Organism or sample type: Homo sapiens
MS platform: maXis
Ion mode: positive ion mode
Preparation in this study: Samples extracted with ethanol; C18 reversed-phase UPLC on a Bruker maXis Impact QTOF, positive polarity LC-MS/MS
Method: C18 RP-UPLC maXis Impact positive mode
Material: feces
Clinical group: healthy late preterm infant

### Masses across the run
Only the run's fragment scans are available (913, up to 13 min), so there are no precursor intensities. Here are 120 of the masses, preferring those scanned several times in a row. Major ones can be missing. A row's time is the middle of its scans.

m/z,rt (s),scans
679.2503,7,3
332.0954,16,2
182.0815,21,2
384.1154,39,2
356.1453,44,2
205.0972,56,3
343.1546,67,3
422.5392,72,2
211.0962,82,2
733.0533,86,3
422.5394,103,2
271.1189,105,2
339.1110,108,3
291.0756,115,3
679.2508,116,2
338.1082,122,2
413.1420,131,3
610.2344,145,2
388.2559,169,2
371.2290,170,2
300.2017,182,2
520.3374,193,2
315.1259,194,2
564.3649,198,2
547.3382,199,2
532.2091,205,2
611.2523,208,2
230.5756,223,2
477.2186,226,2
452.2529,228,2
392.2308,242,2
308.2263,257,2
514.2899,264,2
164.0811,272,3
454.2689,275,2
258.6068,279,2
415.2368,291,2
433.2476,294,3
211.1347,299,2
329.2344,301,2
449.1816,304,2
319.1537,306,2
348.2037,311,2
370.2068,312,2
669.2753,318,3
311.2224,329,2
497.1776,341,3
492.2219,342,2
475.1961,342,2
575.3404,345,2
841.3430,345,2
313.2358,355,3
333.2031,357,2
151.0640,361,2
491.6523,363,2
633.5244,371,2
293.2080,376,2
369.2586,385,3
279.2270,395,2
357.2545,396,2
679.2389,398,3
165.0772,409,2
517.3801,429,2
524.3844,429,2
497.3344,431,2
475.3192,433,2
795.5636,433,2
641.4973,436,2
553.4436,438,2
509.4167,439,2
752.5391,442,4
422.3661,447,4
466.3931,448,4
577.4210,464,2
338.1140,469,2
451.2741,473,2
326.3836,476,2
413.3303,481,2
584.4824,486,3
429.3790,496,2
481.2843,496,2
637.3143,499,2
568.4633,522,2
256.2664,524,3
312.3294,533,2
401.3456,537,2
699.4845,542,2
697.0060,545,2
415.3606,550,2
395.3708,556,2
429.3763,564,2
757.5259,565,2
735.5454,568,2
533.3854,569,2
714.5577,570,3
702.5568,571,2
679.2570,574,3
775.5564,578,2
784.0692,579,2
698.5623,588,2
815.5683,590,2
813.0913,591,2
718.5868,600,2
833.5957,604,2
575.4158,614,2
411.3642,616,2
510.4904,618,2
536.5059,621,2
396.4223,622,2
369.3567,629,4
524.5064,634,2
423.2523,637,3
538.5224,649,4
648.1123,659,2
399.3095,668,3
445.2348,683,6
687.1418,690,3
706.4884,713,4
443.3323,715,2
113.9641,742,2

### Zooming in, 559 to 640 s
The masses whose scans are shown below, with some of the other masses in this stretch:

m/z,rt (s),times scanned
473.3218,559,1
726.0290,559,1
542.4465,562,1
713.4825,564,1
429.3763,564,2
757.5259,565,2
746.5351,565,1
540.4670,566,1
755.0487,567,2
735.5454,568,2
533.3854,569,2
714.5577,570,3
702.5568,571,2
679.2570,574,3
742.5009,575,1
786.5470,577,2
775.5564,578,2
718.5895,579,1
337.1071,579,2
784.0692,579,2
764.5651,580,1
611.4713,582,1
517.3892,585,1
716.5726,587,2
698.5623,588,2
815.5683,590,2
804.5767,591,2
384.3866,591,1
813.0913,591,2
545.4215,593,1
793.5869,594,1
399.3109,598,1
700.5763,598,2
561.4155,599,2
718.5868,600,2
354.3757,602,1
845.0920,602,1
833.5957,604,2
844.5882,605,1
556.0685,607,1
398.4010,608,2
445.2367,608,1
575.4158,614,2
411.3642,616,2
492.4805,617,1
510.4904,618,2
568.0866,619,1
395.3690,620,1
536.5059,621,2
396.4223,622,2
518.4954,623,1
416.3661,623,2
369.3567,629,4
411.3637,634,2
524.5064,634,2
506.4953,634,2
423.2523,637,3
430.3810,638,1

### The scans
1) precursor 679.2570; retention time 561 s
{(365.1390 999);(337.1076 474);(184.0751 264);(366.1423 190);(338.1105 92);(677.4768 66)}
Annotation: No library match. Ranked ion formulas (unconfirmed): C40H39O10+, score 0.19.

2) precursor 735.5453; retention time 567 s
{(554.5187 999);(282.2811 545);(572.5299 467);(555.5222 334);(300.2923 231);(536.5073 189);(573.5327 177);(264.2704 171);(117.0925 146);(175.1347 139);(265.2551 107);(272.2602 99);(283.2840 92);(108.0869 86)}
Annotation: Best ion formula, uncertain: C42H76N2O6P+. This scan alone may not settle the call.
Fragment ions:
- 117.0925 = C6H13O2+
- 264.2704 = C18H34N+
- 265.2551 = C18H33O+
- 272.2602 = C16H34NO2+
- 282.2811 = C18H36NO+
- 300.2923 = C18H38NO2+
- 536.5073 = C34H66NO3+

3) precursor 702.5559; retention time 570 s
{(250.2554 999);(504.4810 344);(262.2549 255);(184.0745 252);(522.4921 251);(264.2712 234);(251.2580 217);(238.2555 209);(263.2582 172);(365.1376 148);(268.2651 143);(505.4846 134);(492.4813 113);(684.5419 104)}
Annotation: C39H76NO9+; most likely C39H75NO9 as [M+H]+. No structure assigned.
Fragment ions:
- 238.2555 = C16H32N+
- 250.2554 = C17H32N+
- 262.2549 = C18H32N+
- 264.2712 = C18H34N+
- 268.2651 = C17H34NO+
- 492.4813 = C32H62NO2+
- 504.4810 = C33H62NO2+
- 522.4921 = C33H64NO3+
- 684.5419 = C39H74NO8+ (loss of H2O)

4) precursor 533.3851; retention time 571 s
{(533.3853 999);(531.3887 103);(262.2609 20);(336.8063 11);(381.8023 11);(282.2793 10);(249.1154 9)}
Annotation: Best ion formula, uncertain: C30H54NaO6+. Another ion of the same compound would help confirm this.

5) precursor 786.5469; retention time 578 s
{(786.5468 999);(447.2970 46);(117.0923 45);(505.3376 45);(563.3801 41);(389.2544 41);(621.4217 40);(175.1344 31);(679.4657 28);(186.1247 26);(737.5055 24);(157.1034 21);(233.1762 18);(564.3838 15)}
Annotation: Best ion formula, uncertain: C44H78NNaO7P+. Another ion of the same compound would help confirm this.
Fragment ions:
- 117.0923 = C6H13O2+
- 157.1034 = C12H13+
- 175.1344 = C9H19O3+
- 186.1247 = C11H17NNa+
- 233.1762 = C12H25O4+
- 786.5468 = C44H78NNaO7P+ (precursor)

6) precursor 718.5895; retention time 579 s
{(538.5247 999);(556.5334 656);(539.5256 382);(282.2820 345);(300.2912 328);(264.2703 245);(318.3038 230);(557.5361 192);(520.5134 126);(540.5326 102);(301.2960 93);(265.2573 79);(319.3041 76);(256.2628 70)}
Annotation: C40H80NO9+; most likely C40H79NO9 as [M+H]+. No structure assigned. Class: Fatty Acyls.
Fragment ions:
- 256.2628 = C16H34NO+
- 264.2703 = C18H34N+
- 282.2820 = C18H36NO+
- 300.2912 = C18H38NO2+
- 318.3038 = C18H40NO3+
- 319.3041 = C22H39O+
- 520.5134 = C34H66NO2+
- 538.5247 = C34H68NO3+
- 540.5326 = C34H70NO3+
- 556.5334 = C34H70NO4+

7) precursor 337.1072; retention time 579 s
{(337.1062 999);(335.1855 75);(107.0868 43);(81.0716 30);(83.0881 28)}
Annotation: Best ion formula, uncertain: C18H18NaO5+. This scan alone may not settle the call.

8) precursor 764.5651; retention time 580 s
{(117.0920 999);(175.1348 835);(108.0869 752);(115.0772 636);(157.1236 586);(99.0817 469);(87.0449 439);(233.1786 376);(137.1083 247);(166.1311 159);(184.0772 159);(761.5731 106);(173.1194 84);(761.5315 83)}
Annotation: Probably PC O-36:6, C44H78NO7P, as [M+H]+. This scan alone may not settle the call.
Fragment ions:
- 87.0449 = C4H7O2+
- 99.0817 = C6H11O+
- 115.0772 = C6H11O2+
- 117.0920 = C6H13O2+
- 157.1236 = C9H17O2+
- 173.1194 = C9H17O3+
- 175.1348 = C9H19O3+
- 184.0772 = C12H10NO+

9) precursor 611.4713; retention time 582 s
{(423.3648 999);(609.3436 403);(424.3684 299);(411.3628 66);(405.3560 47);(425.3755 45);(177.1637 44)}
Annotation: C39H63O5+; most likely C39H62O5 as [M+H]+. No structure assigned. Class: Prenol lipids.
Fragment ions:
- 177.1637 = C13H21+
- 411.3628 = C29H47O+
- 423.3648 = C30H47O+
- 425.3755 = C30H49O+

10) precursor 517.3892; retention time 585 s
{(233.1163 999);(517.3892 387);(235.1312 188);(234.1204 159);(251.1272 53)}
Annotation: C30H54NaO5+; most likely C30H54O5 as [M+Na]+. No structure assigned. This scan alone may not settle the call.
Fragment ions:
- 235.1312 = C12H20NaO3+
- 517.3892 = C30H54NaO5+ (precursor)

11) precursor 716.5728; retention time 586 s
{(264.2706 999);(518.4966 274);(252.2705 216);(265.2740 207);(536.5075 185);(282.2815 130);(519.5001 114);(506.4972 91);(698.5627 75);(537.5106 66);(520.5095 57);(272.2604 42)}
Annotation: C40H78NO9+; most likely C40H77NO9 as [M+H]+. No structure assigned. Class: Sphingolipids.
Fragment ions:
- 252.2705 = C17H34N+
- 264.2706 = C18H34N+
- 272.2604 = C16H34NO2+
- 282.2815 = C18H36NO+
- 506.4972 = C33H64NO2+
- 518.4966 = C34H64NO2+
- 520.5095 = C34H66NO2+
- 536.5075 = C34H66NO3+
- 698.5627 = C40H76NO8+ (loss of H2O)

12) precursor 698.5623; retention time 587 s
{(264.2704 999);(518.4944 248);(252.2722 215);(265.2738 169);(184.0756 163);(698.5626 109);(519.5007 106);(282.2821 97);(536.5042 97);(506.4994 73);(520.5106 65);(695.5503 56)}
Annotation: Appears at about the same time as scan 11, and together they fit one molecule, C40H77NO9, as [M+H]+ there and [M+H-H2O]+ here. Going by this scan only: The fragments point to hexosylceramide: HexCer 18:1;O2/16:1, C40H75NO8, [M+H]+.
Fragment ions:
- 252.2722 = C17H34N+
- 264.2704 = C18H34N+
- 282.2821 = C18H36NO+
- 506.4994 = C33H64NO2+
- 518.4944 = C34H64NO2+
- 520.5106 = C34H66NO2+
- 536.5042 = C34H66NO3+
- 698.5626 = C40H76NO8+ (precursor)

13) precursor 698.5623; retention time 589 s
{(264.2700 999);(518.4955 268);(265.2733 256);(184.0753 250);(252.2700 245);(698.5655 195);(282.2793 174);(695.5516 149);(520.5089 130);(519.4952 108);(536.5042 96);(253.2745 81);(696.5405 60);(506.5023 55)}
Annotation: Comes out with scan 11, and together they fit one molecule, C40H77NO9, as [M+H]+ there and [M+H-H2O]+ here. From this scan alone: HexCer 18:1;O2/16:1, C40H75NO8, [M+H]+; hexosylceramide by its class-specific fragments.
Fragment ions:
- 252.2700 = C17H34N+
- 264.2700 = C18H34N+
- 282.2793 = C18H36NO+
- 518.4955 = C34H64NO2+
- 519.4952 = C38H63+
- 520.5089 = C34H66NO2+
- 536.5042 = C34H66NO3+
- 698.5655 = C40H76NO8+ (precursor)

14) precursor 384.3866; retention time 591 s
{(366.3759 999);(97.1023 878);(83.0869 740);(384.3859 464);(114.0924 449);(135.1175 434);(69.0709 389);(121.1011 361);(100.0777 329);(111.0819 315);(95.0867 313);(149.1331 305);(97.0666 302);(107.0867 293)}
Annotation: Composition C24H50NO2+; not identified further. Class: Fatty Acyls.
Fragment ions:
- 69.0709 = C5H9+
- 83.0869 = C6H11+
- 95.0867 = C7H11+
- 97.0666 = C6H9O+
- 97.1023 = C7H13+
- 100.0777 = C5H10NO+
- 107.0867 = C8H11+
- 111.0819 = C7H11O+
- 114.0924 = C6H12NO+
- 121.1011 = C9H13+
- 135.1175 = C10H15+
- 149.1331 = C11H17+
- 366.3759 = C24H48NO+ (loss of H2O)
- 384.3859 = C24H50NO2+ (precursor)

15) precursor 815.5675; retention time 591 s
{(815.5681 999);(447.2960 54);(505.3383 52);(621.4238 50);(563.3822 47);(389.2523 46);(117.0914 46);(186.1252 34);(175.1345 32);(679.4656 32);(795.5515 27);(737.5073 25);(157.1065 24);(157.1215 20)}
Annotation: Best ion formula, uncertain: C46H81NaO8P+. Another ion of the same compound would help confirm this.
Fragment ions:
- 117.0914 = C6H13O2+
- 157.1215 = C9H17O2+
- 175.1345 = C9H19O3+
- 505.3383 = C28H51NaO4P+
- 737.5073 = C40H75NaO8P+ (loss of C6H6)
- 815.5681 = C46H81NaO8P+ (precursor)

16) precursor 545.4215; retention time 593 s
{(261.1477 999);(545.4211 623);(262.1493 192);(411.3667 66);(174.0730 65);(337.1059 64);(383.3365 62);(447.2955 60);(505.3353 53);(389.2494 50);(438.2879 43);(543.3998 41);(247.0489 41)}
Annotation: Best ion formula, uncertain: C32H58NaO5+. This scan alone may not settle the call.

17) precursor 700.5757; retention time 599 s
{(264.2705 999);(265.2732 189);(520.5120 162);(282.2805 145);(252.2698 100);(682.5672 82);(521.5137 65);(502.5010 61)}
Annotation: hexosylceramide; HexCer 18:1;O2/16:0; C40H77NO8; [M+H]+.
Fragment ions:
- 252.2698 = C17H34N+
- 264.2705 = C18H34N+
- 282.2805 = C18H36NO+
- 502.5010 = C34H64NO+
- 520.5120 = C34H66NO2+
- 682.5672 = C40H76NO7+ (loss of H2O)

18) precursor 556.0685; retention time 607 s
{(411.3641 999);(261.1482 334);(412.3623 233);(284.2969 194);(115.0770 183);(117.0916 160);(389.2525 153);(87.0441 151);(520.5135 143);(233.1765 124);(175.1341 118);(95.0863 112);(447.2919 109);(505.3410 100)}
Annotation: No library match. No formula scored well. Fragments with one fitting formula: 87.0441 C4H7O2+.

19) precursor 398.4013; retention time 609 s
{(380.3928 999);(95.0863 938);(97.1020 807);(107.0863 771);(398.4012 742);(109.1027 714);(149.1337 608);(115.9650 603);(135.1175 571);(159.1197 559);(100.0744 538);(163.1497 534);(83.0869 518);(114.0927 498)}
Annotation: Best ion formula, uncertain: C25H52NO2+.
Fragment ions:
- 83.0869 = C6H11+
- 95.0863 = C7H11+
- 97.1020 = C7H13+
- 100.0744 = C5H10NO+
- 107.0863 = C8H11+
- 109.1027 = C8H13+
- 114.0927 = C6H12NO+
- 135.1175 = C10H15+
- 149.1337 = C11H17+
- 163.1497 = C12H19+
- 380.3928 = C25H50NO+ (loss of H2O)
- 398.4012 = C25H52NO2+ (precursor)

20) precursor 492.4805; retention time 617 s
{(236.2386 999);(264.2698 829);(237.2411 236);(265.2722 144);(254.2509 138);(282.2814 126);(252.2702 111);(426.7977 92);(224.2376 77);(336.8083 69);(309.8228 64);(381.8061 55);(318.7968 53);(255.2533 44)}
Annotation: ceramide; Cer 32:1;O2; C32H63NO3; [M+H-H2O]+.
Fragment ions:
- 224.2376 = C15H30N+
- 236.2386 = C16H30N+
- 252.2702 = C17H34N+
- 254.2509 = C16H32NO+
- 264.2698 = C18H34N+
- 282.2814 = C18H36NO+

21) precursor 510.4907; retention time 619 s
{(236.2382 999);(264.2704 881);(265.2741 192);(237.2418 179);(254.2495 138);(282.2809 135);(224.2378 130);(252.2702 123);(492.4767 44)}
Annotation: Appears at about the same time as scan 20, and together they fit one molecule, C32H63NO3, as [M+H-H2O]+ there and [M+H]+ here. Fragments are those of a ceramide. Mass fits Cer 32:1;O2, C32H63NO3, as [M+H]+.
Fragment ions:
- 224.2378 = C15H30N+
- 236.2382 = C16H30N+
- 252.2702 = C17H34N+
- 254.2495 = C16H32NO+
- 264.2704 = C18H34N+
- 282.2809 = C18H36NO+
- 492.4767 = C32H62NO2+ (loss of H2O)

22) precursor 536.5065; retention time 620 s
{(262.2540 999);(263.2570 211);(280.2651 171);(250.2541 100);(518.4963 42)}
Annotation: C34H66NO3+; most likely C34H65NO3 as [M+H]+. No structure assigned. Class: Sphingolipids.
Fragment ions:
- 250.2541 = C17H32N+
- 262.2540 = C18H32N+
- 280.2651 = C18H34NO+
- 518.4963 = C34H64NO2+ (loss of H2O)

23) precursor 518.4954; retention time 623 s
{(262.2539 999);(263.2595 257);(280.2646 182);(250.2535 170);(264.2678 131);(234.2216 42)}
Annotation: Elutes with scan 22, and together they fit one molecule, C34H65NO3, as [M+H]+ there and [M+H-H2O]+ here. The ion is then C34H64NO2+.
Fragment ions:
- 234.2216 = C16H28N+
- 250.2535 = C17H32N+
- 262.2539 = C18H32N+
- 264.2678 = C18H34N+
- 280.2646 = C18H34NO+

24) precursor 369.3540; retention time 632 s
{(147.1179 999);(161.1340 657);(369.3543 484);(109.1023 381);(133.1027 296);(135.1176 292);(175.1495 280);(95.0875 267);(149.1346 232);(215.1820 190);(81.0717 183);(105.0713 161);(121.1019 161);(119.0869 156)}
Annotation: Composition C27H45+; not identified further. Class: Steroids and steroid derivatives.
Fragment ions:
- 81.0717 = C6H9+
- 95.0875 = C7H11+
- 105.0713 = C8H9+
- 109.1023 = C8H13+
- 119.0869 = C9H11+
- 121.1019 = C9H13+
- 133.1027 = C10H13+
- 135.1176 = C10H15+
- 147.1179 = C11H15+
- 149.1346 = C11H17+
- 161.1340 = C12H17+
- 175.1495 = C13H19+
- 215.1820 = C16H23+
- 369.3543 = C27H45+ (precursor)

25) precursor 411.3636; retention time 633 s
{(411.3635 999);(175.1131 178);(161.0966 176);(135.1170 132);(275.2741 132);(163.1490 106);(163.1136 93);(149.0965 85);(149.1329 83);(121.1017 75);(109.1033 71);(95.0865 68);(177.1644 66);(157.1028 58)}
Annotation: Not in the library, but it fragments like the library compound (CC(C)CCCC(C)C1CCC2C3=CC=C4CC(=O)CCC4(C)C3CCC21C) offset by +28.0313 = +C2H4. Formula C29H46O, [M+H]+. The formula is firmer than the structure.
Fragment ions:
- 95.0865 = C7H11+
- 109.1033 = C8H13+
- 121.1017 = C9H13+
- 135.1170 = C10H15+
- 149.0965 = C10H13O+
- 149.1329 = C11H17+
- 157.1028 = C12H13+
- 161.0966 = C11H13O+
- 163.1136 = C11H15O+
- 163.1490 = C12H19+
- 175.1131 = C12H15O+
- 177.1644 = C13H21+
- 275.2741 = C20H35+
- 411.3635 = C29H47O+ (precursor)

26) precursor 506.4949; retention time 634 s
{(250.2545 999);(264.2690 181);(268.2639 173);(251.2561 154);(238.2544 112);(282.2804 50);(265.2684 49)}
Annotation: C33H64NO2+; most likely C33H65NO3 as [M+H-H2O]+. No structure assigned. Class: Sphingolipids.
Fragment ions:
- 238.2544 = C16H32N+
- 250.2545 = C17H32N+
- 264.2690 = C18H34N+
- 268.2639 = C17H34NO+
- 282.2804 = C18H36NO+

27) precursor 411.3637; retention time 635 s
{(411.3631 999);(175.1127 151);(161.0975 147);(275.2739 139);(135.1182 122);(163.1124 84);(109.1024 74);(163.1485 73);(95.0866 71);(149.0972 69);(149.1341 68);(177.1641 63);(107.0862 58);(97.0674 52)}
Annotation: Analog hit: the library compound | CC(C)CCCC(C)C1CCC2C3=CC=C4CC(=O)CCC4(C)C3CCC21C | [M+H]+ | delta +28.0313 | +C2H4. Likely C29H46O, observed as [M+H]+. The formula is firmer than the structure.
Fragment ions:
- 95.0866 = C7H11+
- 107.0862 = C8H11+
- 109.1024 = C8H13+
- 135.1182 = C10H15+
- 149.0972 = C10H13O+
- 149.1341 = C11H17+
- 161.0975 = C11H13O+
- 163.1124 = C11H15O+
- 163.1485 = C12H19+
- 175.1127 = C12H15O+
- 177.1641 = C13H21+
- 275.2739 = C20H35+
- 411.3631 = C29H47O+ (precursor)

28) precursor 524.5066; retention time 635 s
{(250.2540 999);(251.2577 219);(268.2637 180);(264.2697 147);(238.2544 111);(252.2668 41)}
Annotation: Comes out with scan 26, and together they fit one molecule, C33H65NO3, as [M+H-H2O]+ there and [M+H]+ here. So this ion is probably C33H66NO3+.
Fragment ions:
- 238.2544 = C16H32N+
- 250.2540 = C17H32N+
- 264.2697 = C18H34N+
- 268.2637 = C17H34NO+

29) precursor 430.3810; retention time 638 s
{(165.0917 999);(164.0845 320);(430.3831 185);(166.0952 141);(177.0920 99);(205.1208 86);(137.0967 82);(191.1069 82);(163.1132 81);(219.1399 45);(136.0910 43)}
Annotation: Best ion formula, uncertain: C29H49O2+. The selected precursor is its M+1 isotope peak.

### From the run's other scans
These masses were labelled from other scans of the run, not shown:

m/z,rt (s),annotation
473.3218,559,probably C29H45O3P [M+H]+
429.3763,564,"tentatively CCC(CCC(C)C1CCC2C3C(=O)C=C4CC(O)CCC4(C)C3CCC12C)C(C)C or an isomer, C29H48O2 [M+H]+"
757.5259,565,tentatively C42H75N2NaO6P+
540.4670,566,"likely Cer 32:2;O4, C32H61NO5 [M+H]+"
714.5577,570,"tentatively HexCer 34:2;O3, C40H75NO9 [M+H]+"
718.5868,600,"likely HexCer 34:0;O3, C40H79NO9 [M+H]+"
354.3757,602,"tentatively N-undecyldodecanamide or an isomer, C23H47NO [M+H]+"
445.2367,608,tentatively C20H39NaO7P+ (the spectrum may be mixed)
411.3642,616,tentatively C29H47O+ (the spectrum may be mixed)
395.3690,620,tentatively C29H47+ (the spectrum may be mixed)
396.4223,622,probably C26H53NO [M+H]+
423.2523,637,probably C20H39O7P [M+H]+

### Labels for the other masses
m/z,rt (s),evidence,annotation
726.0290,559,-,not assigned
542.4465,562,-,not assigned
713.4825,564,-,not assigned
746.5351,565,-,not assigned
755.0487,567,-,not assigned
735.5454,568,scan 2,tentatively C42H76N2O6P+
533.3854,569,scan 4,tentatively C30H54NaO6+
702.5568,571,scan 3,probably C39H75NO9 [M+H]+
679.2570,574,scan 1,not assigned
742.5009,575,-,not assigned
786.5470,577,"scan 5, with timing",probably [M+Na]+ of the molecule that gives 764.5651 (likely PC O-36:6)
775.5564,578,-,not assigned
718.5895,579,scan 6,probably C40H79NO9 [M+H]+
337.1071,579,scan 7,tentatively C18H18NaO5+
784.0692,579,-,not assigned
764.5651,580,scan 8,"likely PC O-36:6, C44H78NO7P [M+H]+"
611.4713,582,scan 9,probably C39H62O5 [M+H]+
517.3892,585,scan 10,probably C30H54O5 [M+Na]+
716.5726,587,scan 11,probably C40H77NO9 [M+H]+
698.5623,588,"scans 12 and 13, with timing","HexCer 18:1;O2/16:1, C40H75NO8 [M+H]+, though it may just be [M+H-H2O]+ of the molecule that gives 716.5726 (C40H77NO9)"
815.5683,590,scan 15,tentatively C46H81NaO8P+
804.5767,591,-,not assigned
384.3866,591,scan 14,C24H50NO2+
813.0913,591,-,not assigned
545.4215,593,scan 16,tentatively C32H58NaO5+
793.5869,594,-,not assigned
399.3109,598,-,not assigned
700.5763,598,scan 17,"HexCer 18:1;O2/16:0, C40H77NO8 [M+H]+"
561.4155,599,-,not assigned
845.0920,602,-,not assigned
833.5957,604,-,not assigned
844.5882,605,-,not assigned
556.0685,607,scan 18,not assigned
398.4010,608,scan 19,tentatively C25H52NO2+
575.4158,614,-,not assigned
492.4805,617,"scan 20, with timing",probably [M+H-H2O]+ of the molecule that gives 510.4904 (Cer 32:1;O2)
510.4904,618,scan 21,"Cer 32:1;O2, C32H63NO3 [M+H]+"
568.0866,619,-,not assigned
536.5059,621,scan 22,probably C34H65NO3 [M+H]+
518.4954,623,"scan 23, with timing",probably [M+H-H2O]+ of the molecule that gives 536.5059 (C34H65NO3)
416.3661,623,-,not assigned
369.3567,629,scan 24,C27H45+
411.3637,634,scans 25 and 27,probably C29H46O [M+H]+
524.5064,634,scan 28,probably C33H65NO3 [M+H]+
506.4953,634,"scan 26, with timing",probably [M+H-H2O]+ of the molecule that gives 524.5064 (C33H65NO3)
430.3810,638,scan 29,perhaps an isotope peak of C29H49O2+

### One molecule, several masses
- At 580 s, 2 masses probably come from one molecule, likely PC O-36:6 (C44H78NO7P): 764.5651 [M+H]+ and 786.5470 [M+Na]+.
- At 618 s, 2 masses probably come from one molecule, Cer 32:1;O2 (C32H63NO3): 510.4904 [M+H]+ and 492.4805 [M+H-H2O]+.
- At 621 s, 2 masses probably come from one molecule, C34H65NO3: 536.5059 [M+H]+ and 518.4954 [M+H-H2O]+.
- At 634 s, 2 masses probably come from one molecule, C33H65NO3: 524.5064 [M+H]+ and 506.4953 [M+H-H2O]+.